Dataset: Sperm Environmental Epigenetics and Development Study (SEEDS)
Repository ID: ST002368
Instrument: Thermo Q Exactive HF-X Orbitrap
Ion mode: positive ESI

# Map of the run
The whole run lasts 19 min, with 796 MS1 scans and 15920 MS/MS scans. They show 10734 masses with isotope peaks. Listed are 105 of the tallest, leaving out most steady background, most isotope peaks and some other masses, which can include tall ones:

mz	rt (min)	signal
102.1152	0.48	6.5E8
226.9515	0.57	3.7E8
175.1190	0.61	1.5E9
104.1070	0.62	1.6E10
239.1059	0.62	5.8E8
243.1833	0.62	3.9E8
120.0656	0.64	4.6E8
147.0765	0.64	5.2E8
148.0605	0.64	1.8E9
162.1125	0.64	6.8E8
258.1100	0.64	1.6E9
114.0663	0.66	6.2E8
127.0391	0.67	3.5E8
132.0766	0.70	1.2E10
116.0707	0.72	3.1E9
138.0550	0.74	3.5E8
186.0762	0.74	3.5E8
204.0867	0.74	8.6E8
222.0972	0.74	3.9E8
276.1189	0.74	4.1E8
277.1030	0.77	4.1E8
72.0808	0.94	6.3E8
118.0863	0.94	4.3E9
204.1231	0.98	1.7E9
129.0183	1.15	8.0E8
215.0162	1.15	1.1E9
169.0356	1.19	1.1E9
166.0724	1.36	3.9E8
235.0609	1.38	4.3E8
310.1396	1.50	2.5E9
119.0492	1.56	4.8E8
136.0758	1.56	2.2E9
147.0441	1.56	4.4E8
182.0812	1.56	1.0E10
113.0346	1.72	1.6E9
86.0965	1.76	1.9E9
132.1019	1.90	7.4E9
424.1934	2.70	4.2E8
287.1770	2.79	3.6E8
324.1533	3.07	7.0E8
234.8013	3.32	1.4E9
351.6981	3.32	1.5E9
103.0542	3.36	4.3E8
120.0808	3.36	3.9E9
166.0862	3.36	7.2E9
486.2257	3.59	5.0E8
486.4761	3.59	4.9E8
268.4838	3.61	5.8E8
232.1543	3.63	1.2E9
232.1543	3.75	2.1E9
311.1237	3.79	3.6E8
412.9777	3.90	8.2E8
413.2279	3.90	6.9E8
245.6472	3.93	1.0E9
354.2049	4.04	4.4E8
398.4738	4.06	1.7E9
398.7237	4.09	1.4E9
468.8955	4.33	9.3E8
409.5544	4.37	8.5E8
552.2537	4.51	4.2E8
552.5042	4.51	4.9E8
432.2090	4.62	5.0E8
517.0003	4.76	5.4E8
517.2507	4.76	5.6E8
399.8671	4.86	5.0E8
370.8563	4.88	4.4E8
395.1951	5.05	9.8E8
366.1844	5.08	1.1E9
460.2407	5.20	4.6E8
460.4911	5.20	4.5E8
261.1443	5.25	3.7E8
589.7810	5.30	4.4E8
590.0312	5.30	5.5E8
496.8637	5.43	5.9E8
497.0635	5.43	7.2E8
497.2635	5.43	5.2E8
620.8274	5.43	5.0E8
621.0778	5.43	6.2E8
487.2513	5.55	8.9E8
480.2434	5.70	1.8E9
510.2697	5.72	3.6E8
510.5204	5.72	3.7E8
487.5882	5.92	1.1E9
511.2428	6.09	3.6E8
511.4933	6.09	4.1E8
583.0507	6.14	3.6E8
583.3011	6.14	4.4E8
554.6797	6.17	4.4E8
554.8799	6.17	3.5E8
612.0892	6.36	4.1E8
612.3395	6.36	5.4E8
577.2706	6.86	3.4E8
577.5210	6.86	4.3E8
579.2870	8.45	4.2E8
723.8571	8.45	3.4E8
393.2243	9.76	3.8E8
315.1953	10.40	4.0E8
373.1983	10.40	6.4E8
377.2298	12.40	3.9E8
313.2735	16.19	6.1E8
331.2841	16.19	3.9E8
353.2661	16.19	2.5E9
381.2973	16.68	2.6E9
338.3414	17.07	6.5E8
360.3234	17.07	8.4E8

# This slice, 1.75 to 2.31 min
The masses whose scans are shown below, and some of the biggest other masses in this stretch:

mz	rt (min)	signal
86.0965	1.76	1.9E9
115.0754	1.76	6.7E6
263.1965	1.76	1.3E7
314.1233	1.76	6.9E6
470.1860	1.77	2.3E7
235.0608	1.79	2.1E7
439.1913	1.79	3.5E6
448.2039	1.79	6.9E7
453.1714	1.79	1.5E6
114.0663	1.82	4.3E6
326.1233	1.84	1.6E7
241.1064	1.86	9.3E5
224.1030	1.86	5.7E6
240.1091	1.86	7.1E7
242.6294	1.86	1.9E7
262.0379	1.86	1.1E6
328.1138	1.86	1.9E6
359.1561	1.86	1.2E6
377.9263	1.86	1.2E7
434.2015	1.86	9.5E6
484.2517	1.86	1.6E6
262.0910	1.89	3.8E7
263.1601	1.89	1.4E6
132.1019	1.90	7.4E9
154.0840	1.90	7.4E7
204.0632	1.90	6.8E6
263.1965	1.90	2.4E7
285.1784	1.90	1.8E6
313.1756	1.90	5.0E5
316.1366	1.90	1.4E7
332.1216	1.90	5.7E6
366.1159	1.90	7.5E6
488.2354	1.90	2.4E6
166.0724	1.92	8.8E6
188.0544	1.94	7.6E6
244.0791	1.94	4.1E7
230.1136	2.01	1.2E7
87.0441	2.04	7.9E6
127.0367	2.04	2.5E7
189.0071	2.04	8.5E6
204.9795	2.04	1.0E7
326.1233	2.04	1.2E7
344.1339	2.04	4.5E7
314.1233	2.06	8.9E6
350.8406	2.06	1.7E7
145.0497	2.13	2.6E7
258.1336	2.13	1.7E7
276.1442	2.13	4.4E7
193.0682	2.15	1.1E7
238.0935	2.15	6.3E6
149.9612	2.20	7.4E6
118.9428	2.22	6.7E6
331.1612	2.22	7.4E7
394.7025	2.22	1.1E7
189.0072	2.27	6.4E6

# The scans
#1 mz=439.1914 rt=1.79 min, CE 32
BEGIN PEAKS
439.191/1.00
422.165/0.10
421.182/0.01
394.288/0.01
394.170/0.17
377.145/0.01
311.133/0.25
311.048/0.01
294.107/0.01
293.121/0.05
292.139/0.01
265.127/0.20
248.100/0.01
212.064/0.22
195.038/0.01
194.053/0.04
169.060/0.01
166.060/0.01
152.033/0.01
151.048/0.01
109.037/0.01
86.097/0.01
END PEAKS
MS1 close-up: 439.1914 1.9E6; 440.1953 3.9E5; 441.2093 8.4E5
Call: Ion C16H28N6NaO7+, likely [M+Na]+ of C16H28N6O7; structure open. Estimated probability 0.93. Likely class: Polypeptides. This ion alone may not settle the call.
Peaks:
- 439.191: C16H28N6NaO7+ precursor
- 422.165: C16H25N5NaO7+ (NH3 lost)
- 394.170: C15H25N5NaO6+ (CH3NO lost)
- 311.133: C11H20N4NaO5+
- 265.127: C10H18N4NaO3+
- 248.100: C7H14N5O5+
- 212.064: C6H11N3NaO4+
- 151.048: C5H8N2NaO2+
- 109.037: C3H6N2NaO+

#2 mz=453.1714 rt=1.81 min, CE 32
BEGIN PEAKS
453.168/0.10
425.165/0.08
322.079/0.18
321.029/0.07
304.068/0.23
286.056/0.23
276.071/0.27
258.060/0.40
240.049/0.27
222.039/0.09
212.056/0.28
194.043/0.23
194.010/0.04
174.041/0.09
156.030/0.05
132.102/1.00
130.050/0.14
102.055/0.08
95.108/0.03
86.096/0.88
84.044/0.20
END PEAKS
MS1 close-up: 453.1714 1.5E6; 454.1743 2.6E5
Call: Ion formula probably C17H29N2O12+. Estimated probability 0.70. Likely class: Carboxylic acids and derivatives.
Peaks:
- 453.168: C17H29N2O12+ precursor
- 322.079: C14H14N2O7+•
- 276.071: C10H14NO8+
- 222.039: C10H8NO5+
- 212.056: C9H10NO5+
- 132.102: C6H14NO2+
- 130.050: C5H8NO3+
- 102.055: C4H8NO2+
- 86.096: C5H12N+
- 84.044: C4H6NO+

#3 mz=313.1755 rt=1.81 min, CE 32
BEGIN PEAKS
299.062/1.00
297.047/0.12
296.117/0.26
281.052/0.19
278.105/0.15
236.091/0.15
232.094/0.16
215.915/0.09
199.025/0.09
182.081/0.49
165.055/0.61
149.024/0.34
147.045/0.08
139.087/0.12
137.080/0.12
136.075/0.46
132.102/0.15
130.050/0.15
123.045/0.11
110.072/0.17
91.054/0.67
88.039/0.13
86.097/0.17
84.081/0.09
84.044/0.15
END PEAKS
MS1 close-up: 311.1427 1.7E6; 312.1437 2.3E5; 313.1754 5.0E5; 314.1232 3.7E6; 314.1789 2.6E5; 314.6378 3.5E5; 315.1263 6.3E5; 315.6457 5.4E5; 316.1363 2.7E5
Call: By mass alone: 136.075 C8H10NO+, 132.102 C6H14NO2+, 130.050 C5H8NO3+, 91.054 C7H7+, 88.039 C3H6NO2+, 86.097 C5H12N+, 84.081 C5H10N+, 84.044 C4H6NO+. Often a marker: 136.075 (tyrosine immonium), 91.054 (benzyl or tropylium), 86.097 (leucine or isoleucine immonium); isomers are possible. Formula: undetermined. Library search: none.

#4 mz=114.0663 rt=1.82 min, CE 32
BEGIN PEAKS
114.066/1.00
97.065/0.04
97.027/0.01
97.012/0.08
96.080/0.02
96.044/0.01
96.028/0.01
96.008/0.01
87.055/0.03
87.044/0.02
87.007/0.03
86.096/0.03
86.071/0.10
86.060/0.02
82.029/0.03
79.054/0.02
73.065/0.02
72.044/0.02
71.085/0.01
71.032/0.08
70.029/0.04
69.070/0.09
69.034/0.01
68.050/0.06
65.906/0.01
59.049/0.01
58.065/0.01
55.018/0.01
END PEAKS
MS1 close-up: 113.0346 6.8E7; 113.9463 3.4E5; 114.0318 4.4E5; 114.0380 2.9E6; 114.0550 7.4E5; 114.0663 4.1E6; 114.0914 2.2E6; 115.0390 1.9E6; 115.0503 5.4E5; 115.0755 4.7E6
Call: The ion is C4H8N3O+. A better scan would help confirm this. The spectrum may be mixed.

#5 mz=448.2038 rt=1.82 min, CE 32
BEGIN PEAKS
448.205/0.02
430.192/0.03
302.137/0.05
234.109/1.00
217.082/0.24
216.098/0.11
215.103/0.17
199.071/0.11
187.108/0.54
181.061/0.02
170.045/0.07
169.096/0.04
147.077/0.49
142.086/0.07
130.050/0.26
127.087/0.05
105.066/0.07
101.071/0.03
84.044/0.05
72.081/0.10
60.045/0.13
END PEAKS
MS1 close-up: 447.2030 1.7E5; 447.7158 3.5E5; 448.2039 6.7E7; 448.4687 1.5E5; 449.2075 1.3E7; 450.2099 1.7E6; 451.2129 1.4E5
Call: Ion C17H30N5O9+, likely [M+H]+ of C17H29N5O9; structure open. Estimated probability 1.00. Likely class: Polypeptides.
Peaks:
- 448.205: C17H30N5O9+ precursor
- 234.109: C8H16N3O5+
- 217.082: C8H13N2O5+
- 216.098: C8H14N3O4+
- 215.103: C9H15N2O4+
- 199.071: C8H11N2O4+
- 187.108: C8H15N2O3+
- 170.045: C7H8NO4+
- 169.096: C8H13N2O2+
- 147.077: C5H11N2O3+
- 142.086: C7H12NO2+
- 130.050: C5H8NO3+
- 127.087: C6H11N2O+
- 105.066: C3H9N2O2+
- 84.044: C4H6NO+
- 72.081: C4H10N+
- 60.045: C2H6NO+
Structure candidates for C17H29N5O9 [M+H]+, most likely first:
- CC(C)C(NC(=O)C(N)CC(=O)O)C(=O)NC(CO)C(=O)NC(CCC(N)=O)C(=O)O (in silico) (0.18)
- other (0.82)

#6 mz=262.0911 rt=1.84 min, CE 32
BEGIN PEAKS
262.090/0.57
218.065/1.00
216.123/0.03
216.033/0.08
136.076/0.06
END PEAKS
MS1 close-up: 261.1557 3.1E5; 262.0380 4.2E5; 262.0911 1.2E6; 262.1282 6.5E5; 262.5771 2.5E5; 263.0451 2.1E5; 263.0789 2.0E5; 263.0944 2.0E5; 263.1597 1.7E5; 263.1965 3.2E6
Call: [M+Na]+ of C9H13N5O3; best candidate, uncertain: Dihydrobiopterin, CC(O)C(O)C1=Nc2c([nH]c(N)nc2=O)NC1. Estimated probability 0.63. The spectrum may be mixed.
Peaks:
- 262.090: C9H13N5NaO3+ precursor
- 218.065: C7H9N5NaO2+ (C2H4O lost)
Structure candidates for C9H13N5O3 [M+Na]+, most likely first:
- Dihydrobiopterin, CC(O)C(O)C1=Nc2c([nH]c(N)nc2=O)NC1 (0.63)
- other (0.37)

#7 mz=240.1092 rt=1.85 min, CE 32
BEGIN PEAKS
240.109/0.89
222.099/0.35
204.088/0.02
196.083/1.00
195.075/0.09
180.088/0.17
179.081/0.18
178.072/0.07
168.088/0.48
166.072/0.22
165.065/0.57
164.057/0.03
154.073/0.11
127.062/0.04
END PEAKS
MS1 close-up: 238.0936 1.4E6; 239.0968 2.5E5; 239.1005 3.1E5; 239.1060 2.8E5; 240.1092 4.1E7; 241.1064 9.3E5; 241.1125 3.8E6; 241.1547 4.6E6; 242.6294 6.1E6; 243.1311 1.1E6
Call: Elutes with scan 6, and together they fit one molecule, C9H13N5O3, as [M+Na]+ there and [M+H]+ here. Neutral formula C9H13N5O3 ([M+H]+); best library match Dihydrobiopterin, SMILES CC(O)C(O)C1=Nc2c([nH]c(N)nc2=O)NC1. Class: Pteridines and derivatives.
Peaks:
- 240.109: C9H14N5O3+ precursor
- 222.099: C9H12N5O2+ (H2O lost)
- 204.088: C9H10N5O+ (2 H2O lost)
- 196.083: C7H10N5O2+ (C2H4O lost)
- 180.088: C7H10N5O+ (C2H4O2 lost)
- 178.072: C7H8N5O+ (C2H6O2 lost)
- 168.088: C6H10N5O+ (C3H4O2 lost)
- 166.072: C6H8N5O+ (*C1=Nc2c([nH]c(N)nc2=O)NC1)
- 165.065: C6H7N5O+•
- 164.057: C6H6N5O+ (*C1=Nc2c([nH]c(N)nc2=O)NC1)
- 154.073: C5H8N5O+ (C4H6O2 lost)
- 127.062: C4H7N4O+

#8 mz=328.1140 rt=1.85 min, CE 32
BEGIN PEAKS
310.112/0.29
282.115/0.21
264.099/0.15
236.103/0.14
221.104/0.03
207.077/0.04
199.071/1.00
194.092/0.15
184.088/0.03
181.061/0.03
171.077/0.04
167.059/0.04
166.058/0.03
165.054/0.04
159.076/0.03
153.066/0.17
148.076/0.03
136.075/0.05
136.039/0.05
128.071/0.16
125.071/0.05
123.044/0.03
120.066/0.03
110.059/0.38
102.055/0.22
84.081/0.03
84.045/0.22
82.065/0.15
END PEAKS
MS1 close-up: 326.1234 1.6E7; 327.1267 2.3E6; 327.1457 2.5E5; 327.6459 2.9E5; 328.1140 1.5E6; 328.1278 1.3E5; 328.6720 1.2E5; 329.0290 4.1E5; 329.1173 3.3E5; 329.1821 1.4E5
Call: The ion is C13H18N3O7+. Estimated probability 0.95.
Peaks:
- 264.099: C12H14N3O4+ (CH2O2 + H2O lost)
- 236.103: C11H14N3O3+ (C2H4O4 lost)
- 199.071: C8H11N2O4+
- 194.092: C9H12N3O2+
- 165.054: C9H9O3+
- 153.066: C7H9N2O2+
- 136.075: C8H10NO+
- 136.039: C7H6NO2+
- 128.071: C6H10NO2+
- 125.071: C6H9N2O+
- 102.055: C4H8NO2+
- 84.045: C4H6NO+
- 82.065: C5H8N+

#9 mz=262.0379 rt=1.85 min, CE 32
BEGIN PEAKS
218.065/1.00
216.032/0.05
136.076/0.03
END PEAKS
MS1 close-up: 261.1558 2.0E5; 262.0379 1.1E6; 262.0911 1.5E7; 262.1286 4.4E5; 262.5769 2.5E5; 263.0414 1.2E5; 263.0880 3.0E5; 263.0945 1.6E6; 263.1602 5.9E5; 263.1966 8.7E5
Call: The ion is C9H12NO6S+. A better scan would help confirm this. The spectrum may be mixed.

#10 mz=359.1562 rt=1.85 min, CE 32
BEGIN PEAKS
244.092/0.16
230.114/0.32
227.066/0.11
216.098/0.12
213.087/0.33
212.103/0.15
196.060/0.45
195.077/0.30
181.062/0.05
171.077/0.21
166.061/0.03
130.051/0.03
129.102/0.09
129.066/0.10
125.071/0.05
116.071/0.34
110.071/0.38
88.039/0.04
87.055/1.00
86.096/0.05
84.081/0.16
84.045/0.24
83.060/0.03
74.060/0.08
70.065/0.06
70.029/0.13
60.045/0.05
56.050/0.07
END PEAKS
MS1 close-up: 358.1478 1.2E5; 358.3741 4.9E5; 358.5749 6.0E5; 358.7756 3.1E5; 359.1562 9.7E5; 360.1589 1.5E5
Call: Ion C14H23N4O7+, likely [M+H]+ of C14H22N4O7; structure open. Estimated probability 0.99.
Peaks:
- 230.114: C9H16N3O4+
- 227.066: C9H11N2O5+
- 216.098: C8H14N3O4+
- 213.087: C9H13N2O4+
- 212.103: C9H14N3O3+
- 196.060: C9H10NO4+
- 195.077: C9H11N2O3+
- 181.062: C8H9N2O3+
- 171.077: C7H11N2O3+
- 129.102: C6H13N2O+
- 129.066: C5H9N2O2+
- 125.071: C6H9N2O+
- 116.071: C5H10NO2+
- 110.071: C5H8N3+
- 88.039: C3H6NO2+
- 87.055: C3H7N2O+
- 86.096: C5H12N+
- 84.081: C5H10N+
- 84.045: C4H6NO+
- 74.060: C3H8NO+
- 70.065: C4H8N+
- 70.029: C3H4NO+
- 60.045: C2H6NO+
- 56.050: C3H6N+
Structure candidates for C14H22N4O7 [M+H]+, most likely first:
- Glu-Asn-Pro, NC(=O)CC(NC(=O)C(N)CCC(=O)O)C(=O)N1CCCC1C(=O)O (0.07)
- NC(=O)CC(NC(=O)CCC(N)C(=O)O)C(=O)N1CCCC1C(=O)O (in silico) (0.06)
- other (0.87)

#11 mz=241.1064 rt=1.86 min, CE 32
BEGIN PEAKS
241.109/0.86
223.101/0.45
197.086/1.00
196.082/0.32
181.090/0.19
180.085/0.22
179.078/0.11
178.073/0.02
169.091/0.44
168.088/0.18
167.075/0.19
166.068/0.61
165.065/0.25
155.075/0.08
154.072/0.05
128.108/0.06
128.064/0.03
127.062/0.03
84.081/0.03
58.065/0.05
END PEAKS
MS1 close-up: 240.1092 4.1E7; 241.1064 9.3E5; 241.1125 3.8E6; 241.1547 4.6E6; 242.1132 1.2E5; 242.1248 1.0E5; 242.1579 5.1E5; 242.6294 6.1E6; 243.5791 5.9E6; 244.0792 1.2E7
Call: Formula: undetermined. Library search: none. The spectrum may be mixed.

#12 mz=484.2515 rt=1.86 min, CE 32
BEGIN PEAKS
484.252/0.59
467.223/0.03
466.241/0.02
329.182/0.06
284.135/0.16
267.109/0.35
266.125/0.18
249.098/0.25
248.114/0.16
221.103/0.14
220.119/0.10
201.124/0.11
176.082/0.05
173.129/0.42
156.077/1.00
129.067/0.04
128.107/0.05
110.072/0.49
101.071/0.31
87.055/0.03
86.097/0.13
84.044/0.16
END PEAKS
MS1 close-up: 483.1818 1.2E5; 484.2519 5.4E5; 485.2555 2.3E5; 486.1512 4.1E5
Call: Ion C20H34N7O7+, likely [M+H]+ of C20H33N7O7; structure open. Estimated probability 1.00. Likely class: Polypeptides.
Peaks:
- 484.252: C20H34N7O7+ precursor
- 329.182: C14H25N4O5+
- 284.135: C11H18N5O4+
- 267.109: C11H15N4O4+
- 266.125: C11H16N5O3+
- 249.098: C11H13N4O3+
- 248.114: C11H14N5O2+
- 221.103: C10H13N4O2+
- 220.119: C10H14N5O+
- 201.124: C9H17N2O3+
- 176.082: C9H10N3O+
- 173.129: C8H17N2O2+
- 156.077: C6H10N3O2+
- 129.067: C5H9N2O2+
- 128.107: C7H14NO+
- 110.072: C5H8N3+
- 101.071: C4H9N2O+
- 86.097: C5H12N+
- 84.044: C4H6NO+

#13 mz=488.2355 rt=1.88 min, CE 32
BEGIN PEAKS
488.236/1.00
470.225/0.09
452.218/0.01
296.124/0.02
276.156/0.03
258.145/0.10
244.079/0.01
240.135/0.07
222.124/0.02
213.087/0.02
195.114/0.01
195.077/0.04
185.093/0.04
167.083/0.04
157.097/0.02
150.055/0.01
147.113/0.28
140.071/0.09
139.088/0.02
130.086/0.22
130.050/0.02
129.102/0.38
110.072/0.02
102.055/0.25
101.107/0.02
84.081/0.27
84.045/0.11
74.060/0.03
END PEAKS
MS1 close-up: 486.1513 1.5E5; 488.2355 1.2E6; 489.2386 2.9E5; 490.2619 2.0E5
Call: Ion C20H34N5O9+, likely [M+H]+ of C20H33N5O9; structure open. Estimated probability 0.90. Likely class: Polypeptides.
Peaks:
- 488.236: C20H34N5O9+ precursor
- 470.225: C20H32N5O8+ (H2O lost)
- 296.124: C13H18N3O5+
- 276.156: C11H22N3O5+
- 258.145: C11H20N3O4+
- 240.135: C11H18N3O3+
- 222.124: C11H16N3O2+
- 213.087: C9H13N2O4+
- 195.077: C9H11N2O3+
- 185.093: C8H13N2O3+
- 167.083: C8H11N2O2+
- 157.097: C7H13N2O2+
- 147.113: C6H15N2O2+
- 140.071: C7H10NO2+
- 130.086: C6H12NO2+
- 130.050: C5H8NO3+
- 129.102: C6H13N2O+
- 110.072: C5H8N3+
- 102.055: C4H8NO2+
- 101.107: C5H13N2+
- 84.081: C5H10N+
- 84.045: C4H6NO+
- 74.060: C3H8NO+
Structure candidates, most likely first:
- CC(O)C(NC(=O)C1CCC(=O)N1)C(=O)NC(CCC(=O)O)C(=O)NC(CCCCN)C(=O)O as [M+H]+ (in silico) (0.09)
- CC(O)C(NC(=O)C(N)CCC(=O)O)C(=O)NC(CCC(=O)O)C(=O)NC(CCCCN)C(=O)O as [M+H-H2O]+ (in silico) (0.04)
- other (0.87)

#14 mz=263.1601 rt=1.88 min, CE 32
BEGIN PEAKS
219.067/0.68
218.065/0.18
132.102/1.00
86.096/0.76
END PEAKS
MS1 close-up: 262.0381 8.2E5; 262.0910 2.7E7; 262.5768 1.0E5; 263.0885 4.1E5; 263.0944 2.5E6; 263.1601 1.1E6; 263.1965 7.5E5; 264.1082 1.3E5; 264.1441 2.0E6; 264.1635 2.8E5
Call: Ion formula probably C11H23N2O5+. This ion alone may not settle the call. Estimated probability 0.89. The spectrum may be mixed.
Peaks:
- 132.102: C6H14NO2+
- 86.096: C5H12N+

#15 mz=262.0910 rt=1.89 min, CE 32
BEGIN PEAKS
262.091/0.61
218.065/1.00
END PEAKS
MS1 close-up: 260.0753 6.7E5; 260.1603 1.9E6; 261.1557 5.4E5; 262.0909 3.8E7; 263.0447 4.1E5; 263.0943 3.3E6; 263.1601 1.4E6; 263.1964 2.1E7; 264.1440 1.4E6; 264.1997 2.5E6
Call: Comes out with scan 7, and the two masses fit one molecule, C9H13N5O3, as [M+H]+ there and [M+Na]+ here. [M+Na]+ of C9H13N5O3, probably Dihydrobiopterin, CC(O)C(O)C1=Nc2c([nH]c(N)nc2=O)NC1. Estimated probability 0.83. Likely class: Pteridines and derivatives. This ion alone may not settle the call.
Peaks:
- 262.091: C9H13N5NaO3+ precursor
- 218.065: C7H9N5NaO2+ (C2H4O lost)

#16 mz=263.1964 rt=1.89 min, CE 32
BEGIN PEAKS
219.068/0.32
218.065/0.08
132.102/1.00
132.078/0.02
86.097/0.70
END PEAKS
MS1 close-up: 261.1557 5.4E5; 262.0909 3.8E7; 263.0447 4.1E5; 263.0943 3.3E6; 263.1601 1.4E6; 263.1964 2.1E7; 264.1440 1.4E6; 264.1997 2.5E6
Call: The ion is C12H27N2O4+. Estimated probability 1.00. Likely class: Carboxylic acids and derivatives.
Peaks:
- 132.102: C6H14NO2+
- 86.097: C5H12N+

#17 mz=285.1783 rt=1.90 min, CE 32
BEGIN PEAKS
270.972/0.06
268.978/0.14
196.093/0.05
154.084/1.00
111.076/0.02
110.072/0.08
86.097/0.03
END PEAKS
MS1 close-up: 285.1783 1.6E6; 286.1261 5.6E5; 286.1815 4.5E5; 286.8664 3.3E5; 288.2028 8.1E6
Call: The ion is C12H26N2NaO4+. Estimated probability 0.98. Likely class: Carboxylic acids and derivatives.
Peaks:
- 154.084: C6H13NNaO2+

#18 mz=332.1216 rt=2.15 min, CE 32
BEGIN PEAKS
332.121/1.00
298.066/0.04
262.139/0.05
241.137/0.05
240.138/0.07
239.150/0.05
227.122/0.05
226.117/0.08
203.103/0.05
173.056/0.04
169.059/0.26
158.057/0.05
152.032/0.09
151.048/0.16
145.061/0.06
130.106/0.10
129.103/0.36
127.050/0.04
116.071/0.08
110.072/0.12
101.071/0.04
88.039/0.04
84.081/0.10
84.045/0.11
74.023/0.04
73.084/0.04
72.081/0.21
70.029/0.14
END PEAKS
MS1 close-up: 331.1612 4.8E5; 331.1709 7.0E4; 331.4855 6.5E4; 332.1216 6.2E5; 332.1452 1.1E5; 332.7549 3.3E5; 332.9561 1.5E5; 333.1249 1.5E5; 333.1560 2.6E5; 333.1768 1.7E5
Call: Tentatively tyrosylglutamine, NC(=O)CCC(NC(=O)C(N)Cc1ccc(O)cc1)C(=O)O or a related isomer (C14H19N3O5, [M+Na]+). Estimated probability 0.58. Likely class: Carboxylic acids and derivatives.
Peaks:
- 332.121: C14H19N3NaO5+ precursor
- 203.103: C8H15N2O4+
- 173.056: C6H9N2O4+
- 169.059: C5H10N2NaO3+
- 158.057: C8H9NNaO+
- 152.032: C5H7NNaO3+
- 151.048: C5H8N2NaO2+
- 145.061: C5H9N2O3+
- 129.103: C6H13N2O+
- 127.050: C5H7N2O2+
- 116.071: C5H10NO2+
- 110.072: C5H8N3+
- 101.071: C4H9N2O+
- 88.039: C3H6NO2+
- 84.081: C5H10N+
- 84.045: C4H6NO+
- 74.023: C2H4NO2+
- 72.081: C4H10N+
- 70.029: C3H4NO+

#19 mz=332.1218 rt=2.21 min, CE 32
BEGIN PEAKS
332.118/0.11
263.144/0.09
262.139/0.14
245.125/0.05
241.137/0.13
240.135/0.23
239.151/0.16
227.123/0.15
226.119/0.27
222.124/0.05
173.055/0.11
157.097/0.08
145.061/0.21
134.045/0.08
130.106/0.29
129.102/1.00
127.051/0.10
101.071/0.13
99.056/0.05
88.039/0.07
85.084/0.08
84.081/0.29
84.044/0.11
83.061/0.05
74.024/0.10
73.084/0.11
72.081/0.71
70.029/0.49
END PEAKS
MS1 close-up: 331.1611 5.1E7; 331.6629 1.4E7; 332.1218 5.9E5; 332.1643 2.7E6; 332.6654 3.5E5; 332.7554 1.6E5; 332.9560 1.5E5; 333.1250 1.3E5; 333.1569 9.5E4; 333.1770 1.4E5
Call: Tentatively tyrosylglutamine, NC(=O)CCC(NC(=O)C(N)Cc1ccc(O)cc1)C(=O)O or a related isomer (C14H19N3O5, [M+Na]+). Estimated probability 0.54. Likely class: Carboxylic acids and derivatives. A better scan would help confirm this. The spectrum may be mixed.
Peaks:
- 245.125: C12H18N2NaO2+ (C2HNO3 lost)
- 240.135: C11H18N3O3+ (C3HNaO2 lost)
- 226.119: C10H16N3O3+
- 222.124: C11H16N3O2+
- 173.055: C6H9N2O4+
- 157.097: C7H13N2O2+
- 145.061: C5H9N2O3+
- 134.045: C4H8NO4+
- 129.102: C6H13N2O+
- 127.051: C5H7N2O2+
- 101.071: C4H9N2O+
- 99.056: C4H7N2O+
- 88.039: C3H6NO2+
- 84.081: C5H10N+
- 84.044: C4H6NO+
- 83.061: C4H7N2+
- 74.024: C2H4NO2+
- 72.081: C4H10N+
- 70.029: C3H4NO+

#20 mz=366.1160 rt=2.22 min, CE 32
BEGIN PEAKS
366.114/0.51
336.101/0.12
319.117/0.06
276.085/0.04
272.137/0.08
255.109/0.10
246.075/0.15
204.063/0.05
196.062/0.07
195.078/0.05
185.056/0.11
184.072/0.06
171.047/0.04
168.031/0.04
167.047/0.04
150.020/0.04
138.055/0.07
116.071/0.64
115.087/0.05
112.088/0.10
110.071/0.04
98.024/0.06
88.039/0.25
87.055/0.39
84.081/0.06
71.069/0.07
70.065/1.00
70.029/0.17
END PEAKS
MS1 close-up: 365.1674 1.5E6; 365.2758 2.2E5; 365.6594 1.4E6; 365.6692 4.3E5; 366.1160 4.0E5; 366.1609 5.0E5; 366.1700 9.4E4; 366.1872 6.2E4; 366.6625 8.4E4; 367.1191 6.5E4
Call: By mass alone: 138.055 C7H8NO2+, 116.071 C5H10NO2+, 115.087 C5H11N2O+, 98.024 C4H4NO2+, 88.039 C3H6NO2+, 87.055 C3H7N2O+, 84.081 C5H10N+, 70.065 C4H8N+, 70.029 C3H4NO+. Often a marker: 70.065 (proline immonium); isomers are possible. Formula: undetermined. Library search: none. The spectrum may be mixed.

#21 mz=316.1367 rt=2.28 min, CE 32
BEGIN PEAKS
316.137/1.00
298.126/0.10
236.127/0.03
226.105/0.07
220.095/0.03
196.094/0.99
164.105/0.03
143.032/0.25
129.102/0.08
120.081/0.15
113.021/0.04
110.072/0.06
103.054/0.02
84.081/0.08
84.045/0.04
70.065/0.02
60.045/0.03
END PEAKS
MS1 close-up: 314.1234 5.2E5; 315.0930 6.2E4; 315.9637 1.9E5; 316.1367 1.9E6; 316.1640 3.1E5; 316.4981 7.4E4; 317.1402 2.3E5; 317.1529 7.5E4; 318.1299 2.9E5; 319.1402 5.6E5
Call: Ion C12H23NNaO7+, likely [M+Na]+ of C12H23NO7; structure open. A better scan would help confirm this. Estimated probability 0.92.
Peaks:
- 316.137: C12H23NNaO7+ precursor
- 298.126: C12H21NNaO6+ (H2O lost)
- 226.105: C9H17NNaO4+ (C3H6O3 lost)
- 196.094: C8H15NNaO3+
- 143.032: C4H8NaO4+
- 120.081: C8H10N+
- 84.081: C5H10N+
- 84.045: C4H6NO+

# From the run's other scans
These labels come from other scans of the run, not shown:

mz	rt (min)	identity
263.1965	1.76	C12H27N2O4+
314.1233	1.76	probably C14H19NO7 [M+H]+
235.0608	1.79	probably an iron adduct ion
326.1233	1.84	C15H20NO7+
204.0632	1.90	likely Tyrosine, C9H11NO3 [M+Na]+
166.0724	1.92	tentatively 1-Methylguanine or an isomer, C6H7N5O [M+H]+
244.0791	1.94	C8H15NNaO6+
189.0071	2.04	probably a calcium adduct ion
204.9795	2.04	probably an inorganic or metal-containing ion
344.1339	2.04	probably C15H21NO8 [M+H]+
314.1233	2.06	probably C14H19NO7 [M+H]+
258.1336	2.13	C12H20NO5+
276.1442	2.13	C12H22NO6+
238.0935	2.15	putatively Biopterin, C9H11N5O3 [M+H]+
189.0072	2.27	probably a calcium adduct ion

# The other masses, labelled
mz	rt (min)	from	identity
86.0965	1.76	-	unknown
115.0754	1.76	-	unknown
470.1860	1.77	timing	probably [M+Na]+ of the molecule that gives 448.2039 (C17H29N5O9)
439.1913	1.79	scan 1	probably C16H28N6O7 [M+Na]+
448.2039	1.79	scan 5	probably C17H29N5O9 [M+H]+
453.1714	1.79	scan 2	tentatively C17H29N2O12+
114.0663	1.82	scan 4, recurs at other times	probably C4H8N3O+ (the spectrum may be mixed) (perhaps background, or a peak's tail)
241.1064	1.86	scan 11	unknown
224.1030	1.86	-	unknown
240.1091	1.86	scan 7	putatively Dihydrobiopterin, C9H13N5O3 [M+H]+
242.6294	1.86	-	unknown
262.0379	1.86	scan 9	probably C9H12NO6S+ (the spectrum may be mixed)
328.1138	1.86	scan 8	C13H18N3O7+
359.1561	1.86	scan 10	probably C14H22N4O7 [M+H]+
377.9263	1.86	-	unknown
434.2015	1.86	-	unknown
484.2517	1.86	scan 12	probably C20H33N7O7 [M+H]+
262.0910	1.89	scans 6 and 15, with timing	probably [M+Na]+ of the molecule that gives 240.1091 (putatively Dihydrobiopterin)
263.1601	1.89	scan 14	tentatively C11H23N2O5+ (the spectrum may be mixed)
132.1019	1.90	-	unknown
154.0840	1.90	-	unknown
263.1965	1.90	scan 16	C12H27N2O4+
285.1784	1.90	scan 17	C12H26N2NaO4+
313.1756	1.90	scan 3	unknown
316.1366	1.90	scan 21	probably C12H23NO7 [M+Na]+
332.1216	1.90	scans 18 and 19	tentatively tyrosylglutamine or an isomer, C14H19N3O5 [M+Na]+
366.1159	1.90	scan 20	unknown
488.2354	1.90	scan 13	probably C20H33N5O9 [M+H]+
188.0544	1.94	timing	probably [M+Na]+ of the molecule that gives 166.0724 (tentatively 1-Methylguanine or an isomer)
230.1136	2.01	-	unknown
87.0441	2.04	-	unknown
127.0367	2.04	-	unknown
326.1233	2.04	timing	probably [M+H-H2O]+ of the molecule that gives 344.1339 (C15H21NO8)
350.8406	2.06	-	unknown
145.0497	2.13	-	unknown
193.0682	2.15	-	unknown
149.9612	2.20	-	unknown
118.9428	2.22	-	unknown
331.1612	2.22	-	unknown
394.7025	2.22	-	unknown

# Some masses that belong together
- At 1.79 min, 2 masses probably come from one molecule, C17H29N5O9: 448.2039 [M+H]+ and 470.1860 [M+Na]+.
- At 1.86 min, 2 masses probably come from one molecule, putatively Dihydrobiopterin (C9H13N5O3): 240.1091 [M+H]+ and 262.0910 [M+Na]+.
- At 1.92 min, 2 masses probably come from one molecule, tentatively 1-Methylguanine or an isomer (C6H7N5O): 166.0724 [M+H]+ and 188.0544 [M+Na]+.
- At 2.04 min, 2 masses probably come from one molecule, C15H21NO8: 344.1339 [M+H]+ and 326.1233 [M+H-H2O]+.